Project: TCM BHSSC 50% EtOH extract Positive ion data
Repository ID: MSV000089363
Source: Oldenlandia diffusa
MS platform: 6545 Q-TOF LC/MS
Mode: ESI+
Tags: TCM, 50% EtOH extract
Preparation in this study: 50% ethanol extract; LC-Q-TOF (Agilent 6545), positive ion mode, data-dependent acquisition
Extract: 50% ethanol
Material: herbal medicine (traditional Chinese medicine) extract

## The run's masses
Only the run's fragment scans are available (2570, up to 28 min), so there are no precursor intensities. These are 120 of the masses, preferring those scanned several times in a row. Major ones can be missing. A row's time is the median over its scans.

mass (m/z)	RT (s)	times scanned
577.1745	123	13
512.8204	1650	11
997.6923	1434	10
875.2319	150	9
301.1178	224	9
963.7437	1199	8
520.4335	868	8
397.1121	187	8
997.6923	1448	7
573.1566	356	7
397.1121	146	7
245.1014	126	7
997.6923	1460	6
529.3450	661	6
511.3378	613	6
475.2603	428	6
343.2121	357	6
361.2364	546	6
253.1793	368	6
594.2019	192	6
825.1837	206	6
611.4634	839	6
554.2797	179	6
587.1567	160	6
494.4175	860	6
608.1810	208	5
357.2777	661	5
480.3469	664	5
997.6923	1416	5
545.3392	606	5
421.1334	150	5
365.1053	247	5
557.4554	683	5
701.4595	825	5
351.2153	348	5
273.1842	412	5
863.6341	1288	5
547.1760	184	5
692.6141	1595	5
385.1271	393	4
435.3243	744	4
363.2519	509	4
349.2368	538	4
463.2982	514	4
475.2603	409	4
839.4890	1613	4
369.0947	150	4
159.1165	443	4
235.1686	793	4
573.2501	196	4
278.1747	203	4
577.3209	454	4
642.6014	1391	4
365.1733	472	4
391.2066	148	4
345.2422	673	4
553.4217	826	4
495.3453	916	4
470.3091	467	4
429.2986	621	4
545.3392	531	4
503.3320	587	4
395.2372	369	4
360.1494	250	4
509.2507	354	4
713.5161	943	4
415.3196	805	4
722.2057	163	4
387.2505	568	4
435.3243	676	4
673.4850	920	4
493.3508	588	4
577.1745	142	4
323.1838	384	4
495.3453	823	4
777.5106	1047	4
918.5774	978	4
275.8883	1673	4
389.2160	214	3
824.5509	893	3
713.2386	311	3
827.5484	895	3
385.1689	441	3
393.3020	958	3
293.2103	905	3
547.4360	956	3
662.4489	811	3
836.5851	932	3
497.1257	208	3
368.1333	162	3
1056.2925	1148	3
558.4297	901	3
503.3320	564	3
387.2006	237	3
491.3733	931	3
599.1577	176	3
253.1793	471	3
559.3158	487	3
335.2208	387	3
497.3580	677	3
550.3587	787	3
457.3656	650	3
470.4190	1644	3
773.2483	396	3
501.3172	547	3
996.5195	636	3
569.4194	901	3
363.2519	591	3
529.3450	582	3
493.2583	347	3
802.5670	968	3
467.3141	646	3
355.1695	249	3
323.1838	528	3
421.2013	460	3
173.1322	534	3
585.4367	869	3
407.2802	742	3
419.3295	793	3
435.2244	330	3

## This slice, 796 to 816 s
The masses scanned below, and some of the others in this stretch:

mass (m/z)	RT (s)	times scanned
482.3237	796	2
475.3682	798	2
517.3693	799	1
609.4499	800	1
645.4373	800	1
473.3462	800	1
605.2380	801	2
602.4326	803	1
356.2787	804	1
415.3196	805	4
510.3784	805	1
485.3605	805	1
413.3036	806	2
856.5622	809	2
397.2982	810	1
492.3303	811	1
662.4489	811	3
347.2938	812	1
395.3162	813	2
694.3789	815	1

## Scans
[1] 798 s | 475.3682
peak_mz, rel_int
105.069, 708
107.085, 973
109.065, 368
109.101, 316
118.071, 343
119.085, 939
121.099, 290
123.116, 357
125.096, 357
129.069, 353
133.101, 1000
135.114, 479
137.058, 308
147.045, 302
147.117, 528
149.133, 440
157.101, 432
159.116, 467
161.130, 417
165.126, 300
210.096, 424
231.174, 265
By mass alone: 159.116 C12H15+, 157.101 C12H13+, 149.133 C11H17+, 147.117 C11H15+, 133.101 C10H13+, 123.116 C9H15+, 119.085 C9H11+, 109.101 C8H13+, 105.069 C8H9+.

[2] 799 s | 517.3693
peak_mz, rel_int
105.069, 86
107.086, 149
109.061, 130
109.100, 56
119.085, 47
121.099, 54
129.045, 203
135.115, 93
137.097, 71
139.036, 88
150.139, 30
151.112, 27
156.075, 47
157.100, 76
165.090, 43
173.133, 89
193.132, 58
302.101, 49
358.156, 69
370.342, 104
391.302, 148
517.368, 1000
Ion formula probably C26H54NaO8+. This ion alone may not settle the call. (p = 0.67).
Assigned peaks: 517.368: C26H54NaO8+ precursor; 391.302: C21H43O6+; 173.133: C13H17+; 165.090: C10H13O2+; 157.100: C12H13+; 151.112: C10H15O+; 137.097: C9H13O+; 119.085: C9H11+; 109.061: C5H10NaO+; 107.086: C8H11+; 105.069: C8H9+

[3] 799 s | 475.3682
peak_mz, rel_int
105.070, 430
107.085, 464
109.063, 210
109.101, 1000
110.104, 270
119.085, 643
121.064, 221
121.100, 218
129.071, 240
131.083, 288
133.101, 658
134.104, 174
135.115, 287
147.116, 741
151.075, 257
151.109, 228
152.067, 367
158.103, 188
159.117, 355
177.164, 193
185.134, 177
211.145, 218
By mass alone: 159.117 C12H15+, 133.101 C10H13+, 109.101 C8H13+, 107.085 C8H11+, 105.070 C8H9+.

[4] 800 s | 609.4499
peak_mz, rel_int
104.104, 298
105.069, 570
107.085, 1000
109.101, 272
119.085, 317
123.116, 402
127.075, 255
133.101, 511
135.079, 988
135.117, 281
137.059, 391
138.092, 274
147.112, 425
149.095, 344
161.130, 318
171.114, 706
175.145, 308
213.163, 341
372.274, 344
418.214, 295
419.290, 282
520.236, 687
By mass alone: 147.112 C6H15N2O2+, 135.117 C10H15+, 133.101 C10H13+, 123.116 C9H15+, 119.085 C9H11+, 109.101 C8H13+, 105.069 C8H9+.

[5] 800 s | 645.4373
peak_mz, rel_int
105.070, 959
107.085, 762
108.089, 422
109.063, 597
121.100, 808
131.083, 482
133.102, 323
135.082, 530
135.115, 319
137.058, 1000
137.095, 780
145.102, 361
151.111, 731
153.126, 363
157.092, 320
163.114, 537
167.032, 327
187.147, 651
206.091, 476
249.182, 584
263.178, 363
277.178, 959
Ion formula probably C38H61O8+. (p = 0.57).
Assigned peaks: 277.178: C17H25O3+; 263.178: C20H23+; 249.182: C16H25O2+; 187.147: C14H19+; 167.032: C8H7O4+; 153.126: C10H17O+; 151.111: C10H15O+; 145.102: C11H13+; 137.095: C9H13O+; 137.058: C8H9O2+; 121.100: C9H13+; 109.063: C7H9O+; 107.085: C8H11+; 105.070: C8H9+

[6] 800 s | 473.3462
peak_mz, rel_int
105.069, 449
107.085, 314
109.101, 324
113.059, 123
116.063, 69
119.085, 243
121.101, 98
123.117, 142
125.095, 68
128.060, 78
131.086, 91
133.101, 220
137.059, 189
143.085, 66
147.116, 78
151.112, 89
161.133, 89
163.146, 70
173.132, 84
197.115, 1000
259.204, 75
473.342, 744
Tentative formulas, best first: C26H49O7+ 0.58; C24H50NaO7+ 0.09. Top candidate: [M+H]+ of C26H48O7. If C26H49O7+: assigned ions: 259.204 C18H27O+, 197.115 C11H17O3+, 173.132 C13H17+, 161.133 C12H17+, 151.112 C10H15O+, 147.116 C11H15+, 143.085 C11H11+, 137.059 C8H9O2+, 133.101 C10H13+, 131.086 C10H11+, 125.095 C8H13O+, 123.117 C9H15+, 121.101 C9H13+, 119.085 C9H11+, 113.059 C6H9O2+, 109.101 C8H13+, 107.085 C8H11+, 105.069 C8H9+.

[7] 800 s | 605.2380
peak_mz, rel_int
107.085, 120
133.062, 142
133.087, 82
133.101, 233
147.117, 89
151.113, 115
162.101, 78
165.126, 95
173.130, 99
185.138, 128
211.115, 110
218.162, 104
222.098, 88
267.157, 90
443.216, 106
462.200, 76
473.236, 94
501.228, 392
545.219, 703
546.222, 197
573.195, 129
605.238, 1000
By mass alone: 147.117 C11H15+, 133.101 C10H13+.

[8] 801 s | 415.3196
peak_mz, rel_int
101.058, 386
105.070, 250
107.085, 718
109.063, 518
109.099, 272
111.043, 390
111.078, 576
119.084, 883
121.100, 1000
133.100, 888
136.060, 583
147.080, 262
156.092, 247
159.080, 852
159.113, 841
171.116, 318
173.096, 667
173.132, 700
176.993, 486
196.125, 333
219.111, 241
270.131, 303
Ion formula probably C27H43O3+. (p = 0.78).
Assigned peaks: 173.132: C13H17+; 173.096: C12H13O+; 171.116: C13H15+; 159.080: C11H11O+; 147.080: C10H11O+; 133.100: C10H13+; 121.100: C9H13+; 119.084: C9H11+; 111.043: C6H7O2+; 109.099: C8H13+; 107.085: C8H11+; 105.070: C8H9+; 101.058: C5H9O2+

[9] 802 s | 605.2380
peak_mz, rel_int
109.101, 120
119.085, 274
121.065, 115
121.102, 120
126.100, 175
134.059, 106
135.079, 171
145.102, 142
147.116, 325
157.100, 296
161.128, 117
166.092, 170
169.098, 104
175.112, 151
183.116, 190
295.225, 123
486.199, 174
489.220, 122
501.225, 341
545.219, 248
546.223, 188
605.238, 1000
By mass alone: 145.102 C11H13+, 121.102 C9H13+, 109.101 C8H13+.

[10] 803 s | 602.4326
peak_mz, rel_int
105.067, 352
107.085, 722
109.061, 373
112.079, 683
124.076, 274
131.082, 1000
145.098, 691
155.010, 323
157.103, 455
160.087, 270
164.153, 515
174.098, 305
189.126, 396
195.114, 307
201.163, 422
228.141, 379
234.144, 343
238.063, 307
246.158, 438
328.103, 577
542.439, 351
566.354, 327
By mass alone: 107.085 C8H11+.

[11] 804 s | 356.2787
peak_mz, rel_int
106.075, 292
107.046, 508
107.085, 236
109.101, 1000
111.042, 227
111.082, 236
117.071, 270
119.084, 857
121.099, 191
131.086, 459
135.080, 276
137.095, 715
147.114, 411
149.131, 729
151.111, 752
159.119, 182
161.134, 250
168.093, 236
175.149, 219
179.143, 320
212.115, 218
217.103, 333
Composition C20H38NO4+; not identified further. (p = 0.96).
Assigned peaks: 179.143: C12H19O+; 175.149: C13H19+; 151.111: C10H15O+; 149.131: C11H17+; 137.095: C9H13O+; 135.080: C9H11O+; 131.086: C10H11+; 121.099: C9H13+; 119.084: C9H11+; 117.071: C9H9+; 109.101: C8H13+; 107.085: C8H11+

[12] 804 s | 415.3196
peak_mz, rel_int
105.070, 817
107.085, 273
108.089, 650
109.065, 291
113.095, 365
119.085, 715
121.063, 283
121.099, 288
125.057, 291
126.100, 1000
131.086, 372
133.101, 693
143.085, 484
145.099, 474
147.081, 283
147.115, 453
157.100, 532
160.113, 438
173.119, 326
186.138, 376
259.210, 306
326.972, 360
Composition C27H43O3+; not identified further. (p = 0.92).
Possible structures for C27H42O3 [M+H]+ (probability): diosgenin, CC1CCC2(OC1)OC1CC3C4CC=C5CC(O)CCC5(C)C4CCC3(C)C1C2C: 0.16; not listed: 0.84
Assigned peaks: 157.100: C12H13+; 147.115: C11H15+; 147.081: C10H11O+; 143.085: C11H11+; 133.101: C10H13+; 131.086: C10H11+; 121.099: C9H13+; 119.085: C9H11+; 113.095: C7H13O+; 109.065: C7H9O+; 107.085: C8H11+; 105.070: C8H9+

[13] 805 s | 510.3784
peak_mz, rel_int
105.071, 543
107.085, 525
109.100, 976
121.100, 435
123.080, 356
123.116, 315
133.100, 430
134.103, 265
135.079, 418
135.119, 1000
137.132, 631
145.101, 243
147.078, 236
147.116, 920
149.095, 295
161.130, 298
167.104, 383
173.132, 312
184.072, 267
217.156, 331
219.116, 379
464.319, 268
Ion formula probably C29H52NO6+. (p = 0.57).
Assigned peaks: 219.116: C17H15+; 217.156: C15H21O+; 173.132: C13H17+; 161.130: C12H17+; 149.095: C10H13O+; 147.116: C11H15+; 145.101: C11H13+; 137.132: C10H17+; 135.079: C9H11O+; 133.100: C10H13+; 123.116: C9H15+; 123.080: C8H11O+; 121.100: C9H13+; 109.100: C8H13+; 107.085: C8H11+

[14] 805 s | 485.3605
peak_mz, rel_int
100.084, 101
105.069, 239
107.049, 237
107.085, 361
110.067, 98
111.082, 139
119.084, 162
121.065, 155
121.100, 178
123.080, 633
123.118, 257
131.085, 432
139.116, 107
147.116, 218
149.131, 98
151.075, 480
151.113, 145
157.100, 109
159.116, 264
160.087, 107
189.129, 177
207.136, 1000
Ion formula probably C31H49O4+. (p = 0.69).
Assigned peaks: 207.136: C13H19O2+; 159.116: C12H15+; 157.100: C12H13+; 151.075: C9H11O2+; 149.131: C11H17+; 147.116: C11H15+; 131.085: C10H11+; 123.080: C8H11O+; 121.100: C9H13+; 121.065: C8H9O+; 119.084: C9H11+; 107.085: C8H11+; 107.049: C7H7O+; 105.069: C8H9+

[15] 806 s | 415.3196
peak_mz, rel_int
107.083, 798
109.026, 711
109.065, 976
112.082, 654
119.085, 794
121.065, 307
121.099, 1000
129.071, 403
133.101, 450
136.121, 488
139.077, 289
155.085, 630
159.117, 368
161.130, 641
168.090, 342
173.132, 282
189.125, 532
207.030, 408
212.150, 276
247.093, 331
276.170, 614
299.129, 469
Ion formula probably C27H43O3+. Much of the strong signal is not assigned to this ion.

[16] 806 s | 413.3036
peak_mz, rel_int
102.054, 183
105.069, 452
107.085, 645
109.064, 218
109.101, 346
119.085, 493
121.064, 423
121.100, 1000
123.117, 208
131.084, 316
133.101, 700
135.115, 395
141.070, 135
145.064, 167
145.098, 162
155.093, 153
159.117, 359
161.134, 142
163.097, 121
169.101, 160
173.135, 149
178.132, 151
Ion formula probably C27H41O3+. (p = 0.66).
Assigned peaks: 169.101: C13H13+; 159.117: C12H15+; 145.064: C10H9O+; 141.070: C11H9+; 133.101: C10H13+; 131.084: C10H11+; 123.117: C9H15+; 121.100: C9H13+; 121.064: C8H9O+; 119.085: C9H11+; 109.101: C8H13+; 109.064: C7H9O+; 107.085: C8H11+; 105.069: C8H9+

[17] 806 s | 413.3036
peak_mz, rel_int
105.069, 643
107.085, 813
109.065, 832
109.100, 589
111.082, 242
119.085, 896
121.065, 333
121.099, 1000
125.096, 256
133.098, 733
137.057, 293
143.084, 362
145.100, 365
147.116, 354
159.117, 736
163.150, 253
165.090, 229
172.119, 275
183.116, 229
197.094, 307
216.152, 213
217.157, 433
Ion C27H41O3+, likely [M+H]+ of C27H40O3; structure open. (p = 0.84).
Possible structures for C27H40O3 [M+H]+ (probability): Calcipotriol, C=C1C(=CC=C2CCCC3(C)C2CCC3C(C)C=CC(O)C2CC2)CC(O)CC1O: 0.39; CC1C2=CC(=O)CCC2(C)C2CCC3(C)C(C(C)C(C)C34CCC(=O)O4)C2(C)C1C: 0.13; not listed: 0.48
Assigned peaks: 217.157: C15H21O+; 197.094: C14H13O+; 183.116: C14H15+; 165.090: C10H13O2+; 159.117: C12H15+; 147.116: C11H15+; 145.100: C11H13+; 143.084: C11H11+; 125.096: C8H13O+; 121.099: C9H13+; 121.065: C8H9O+; 119.085: C9H11+; 109.100: C8H13+; 109.065: C7H9O+; 107.085: C8H11+; 105.069: C8H9+

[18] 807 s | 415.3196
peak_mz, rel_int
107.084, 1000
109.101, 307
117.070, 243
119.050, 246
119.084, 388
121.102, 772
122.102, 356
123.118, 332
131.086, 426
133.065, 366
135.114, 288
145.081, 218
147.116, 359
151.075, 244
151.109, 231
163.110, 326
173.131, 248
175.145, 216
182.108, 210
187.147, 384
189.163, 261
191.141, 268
Composition C27H43O3+; not identified further. (p = 0.97).
Assigned peaks: 191.141: C13H19O+; 189.163: C14H21+; 187.147: C14H19+; 173.131: C13H17+; 163.110: C11H15O+; 151.075: C9H11O2+; 147.116: C11H15+; 133.065: C9H9O+; 131.086: C10H11+; 123.118: C9H15+; 121.102: C9H13+; 119.084: C9H11+; 119.050: C8H7O+; 117.070: C9H9+; 109.101: C8H13+; 107.084: C8H11+

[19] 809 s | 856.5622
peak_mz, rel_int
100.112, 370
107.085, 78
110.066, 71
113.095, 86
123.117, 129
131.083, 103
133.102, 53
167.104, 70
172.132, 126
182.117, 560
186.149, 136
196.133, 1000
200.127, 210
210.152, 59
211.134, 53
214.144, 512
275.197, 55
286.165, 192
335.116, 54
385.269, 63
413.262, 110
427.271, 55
Ion formula probably C43H78N5O12+. (p = 0.57).
Possible structures for C43H74N4O12 [M+NH4]+ (probability): Verticilide A2, CCCCCC1OC(=O)C(C)N(C)C(=O)C(CCCCC)OC(=O)C(C)N(C)C(=O)C(CCCCC)OC(=O)C(C)N(C)C(=O)C(CCCCC)OC(=O)C(C)NC1=O: 0.37; CCCCCCCC1OC(=O)C(C)N(C)C(=O)C(CCCCC)OC(=O)CN(C)C(=O)C(CCCC)OC(=O)C(C)N(C)C(=O)C(CCCCC)OC(=O)CN(C)C1=O: 0.07; not listed: 0.56
Assigned peaks: 275.197: C13H27N2O4+; 214.144: C11H20NO3+; 200.127: C10H18NO3+; 196.133: C11H18NO2+; 186.149: C10H20NO2+; 182.117: C10H16NO2+; 172.132: C9H18NO2+; 133.102: C10H13+; 123.117: C9H15+; 113.095: C7H13O+; 107.085: C8H11+; 100.112: C6H14N+

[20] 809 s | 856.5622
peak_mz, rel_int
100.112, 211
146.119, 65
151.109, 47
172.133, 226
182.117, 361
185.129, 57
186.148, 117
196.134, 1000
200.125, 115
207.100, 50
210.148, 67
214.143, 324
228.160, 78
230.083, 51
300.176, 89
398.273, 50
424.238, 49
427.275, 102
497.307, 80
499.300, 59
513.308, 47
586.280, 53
Ion formula probably C43H78N5O12+. (p = 0.57).
Possible structures for C43H74N4O12 [M+NH4]+ (probability): Verticilide A2, CCCCCC1OC(=O)C(C)N(C)C(=O)C(CCCCC)OC(=O)C(C)N(C)C(=O)C(CCCCC)OC(=O)C(C)N(C)C(=O)C(CCCCC)OC(=O)C(C)NC1=O: 0.38; CCCCCCCC1OC(=O)C(C)N(C)C(=O)C(CCCCC)OC(=O)CN(C)C(=O)C(CCCC)OC(=O)C(C)N(C)C(=O)C(CCCCC)OC(=O)CN(C)C1=O: 0.06; not listed: 0.56
Assigned peaks: 586.280: C28H44NO12+; 228.160: C12H22NO3+; 214.143: C11H20NO3+; 210.148: C12H20NO2+; 207.100: C12H15O3+; 196.134: C11H18NO2+; 186.148: C10H20NO2+; 185.129: C9H17N2O2+; 182.117: C10H16NO2+; 172.133: C9H18NO2+; 100.112: C6H14N+

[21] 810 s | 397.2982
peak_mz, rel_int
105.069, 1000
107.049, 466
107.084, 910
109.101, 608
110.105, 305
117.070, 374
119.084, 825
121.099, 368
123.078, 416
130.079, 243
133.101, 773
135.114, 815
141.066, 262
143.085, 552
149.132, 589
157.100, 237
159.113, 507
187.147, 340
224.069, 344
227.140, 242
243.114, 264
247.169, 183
By mass alone: 149.132 C11H17+, 133.101 C10H13+, 117.070 C9H9+, 109.101 C8H13+.

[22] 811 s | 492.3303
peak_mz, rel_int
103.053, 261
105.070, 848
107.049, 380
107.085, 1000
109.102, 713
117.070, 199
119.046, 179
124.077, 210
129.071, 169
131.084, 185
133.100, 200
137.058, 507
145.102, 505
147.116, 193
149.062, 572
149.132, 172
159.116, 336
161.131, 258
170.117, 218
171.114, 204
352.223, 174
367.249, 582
By mass alone: 159.116 C12H15+, 149.132 C11H17+, 145.102 C11H13+, 117.070 C9H9+, 109.102 C8H13+, 107.085 C8H11+, 105.070 C8H9+.

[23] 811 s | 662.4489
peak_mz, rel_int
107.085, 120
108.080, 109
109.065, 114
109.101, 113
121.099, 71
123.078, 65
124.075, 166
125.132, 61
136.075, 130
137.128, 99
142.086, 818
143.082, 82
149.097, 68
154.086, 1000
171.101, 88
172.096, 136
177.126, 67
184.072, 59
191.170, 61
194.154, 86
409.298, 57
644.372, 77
By mass alone: 125.132 C9H17+, 109.101 C8H13+, 109.065 C7H9O+, 107.085 C8H11+.

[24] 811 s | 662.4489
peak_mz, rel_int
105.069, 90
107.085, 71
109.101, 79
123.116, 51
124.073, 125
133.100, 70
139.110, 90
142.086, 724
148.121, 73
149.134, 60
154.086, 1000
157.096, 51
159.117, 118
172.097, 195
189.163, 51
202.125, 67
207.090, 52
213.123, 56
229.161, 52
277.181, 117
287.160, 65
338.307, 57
By mass alone: 159.117 C12H15+, 133.100 C10H13+, 123.116 C9H15+, 109.101 C8H13+, 107.085 C8H11+, 105.069 C8H9+.

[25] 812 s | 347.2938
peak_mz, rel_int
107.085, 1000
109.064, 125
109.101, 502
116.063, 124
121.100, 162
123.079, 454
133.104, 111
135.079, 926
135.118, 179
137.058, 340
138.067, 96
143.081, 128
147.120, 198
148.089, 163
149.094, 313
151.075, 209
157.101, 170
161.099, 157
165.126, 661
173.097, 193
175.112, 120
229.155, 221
Ion formula probably C23H39O2+. (p = 0.59).
Assigned peaks: 175.112: C12H15O+; 165.126: C11H17O+; 157.101: C12H13+; 151.075: C9H11O2+; 137.058: C8H9O2+; 135.079: C9H11O+; 123.079: C8H11O+; 121.100: C9H13+; 109.101: C8H13+; 109.064: C7H9O+; 107.085: C8H11+

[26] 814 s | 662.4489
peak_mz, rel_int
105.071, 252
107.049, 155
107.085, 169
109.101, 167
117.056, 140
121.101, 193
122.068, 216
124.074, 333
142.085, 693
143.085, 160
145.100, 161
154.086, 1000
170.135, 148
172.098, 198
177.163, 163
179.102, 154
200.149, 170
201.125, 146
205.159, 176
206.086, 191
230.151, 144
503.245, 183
By mass alone: 121.101 C9H13+, 109.101 C8H13+, 105.071 C8H9+.

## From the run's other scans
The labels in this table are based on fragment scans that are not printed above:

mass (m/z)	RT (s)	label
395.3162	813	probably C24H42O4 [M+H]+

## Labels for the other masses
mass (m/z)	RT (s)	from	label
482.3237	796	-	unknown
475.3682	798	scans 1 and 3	unknown
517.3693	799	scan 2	tentatively C26H54NaO8+
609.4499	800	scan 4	unknown
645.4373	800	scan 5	tentatively C38H61O8+
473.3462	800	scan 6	unknown
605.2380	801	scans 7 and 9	unknown
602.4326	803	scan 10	unknown
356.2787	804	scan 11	C20H38NO4+
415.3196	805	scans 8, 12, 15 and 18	tentatively C27H43O3+
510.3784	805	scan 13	tentatively C29H52NO6+
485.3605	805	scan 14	tentatively C31H49O4+
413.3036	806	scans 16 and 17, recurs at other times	probably C27H40O3 [M+H]+ (perhaps background, or a peak's tail)
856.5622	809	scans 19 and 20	tentatively C43H78N5O12+
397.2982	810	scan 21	unknown
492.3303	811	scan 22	unknown
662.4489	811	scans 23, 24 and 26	unknown
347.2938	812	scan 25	tentatively C23H39O2+
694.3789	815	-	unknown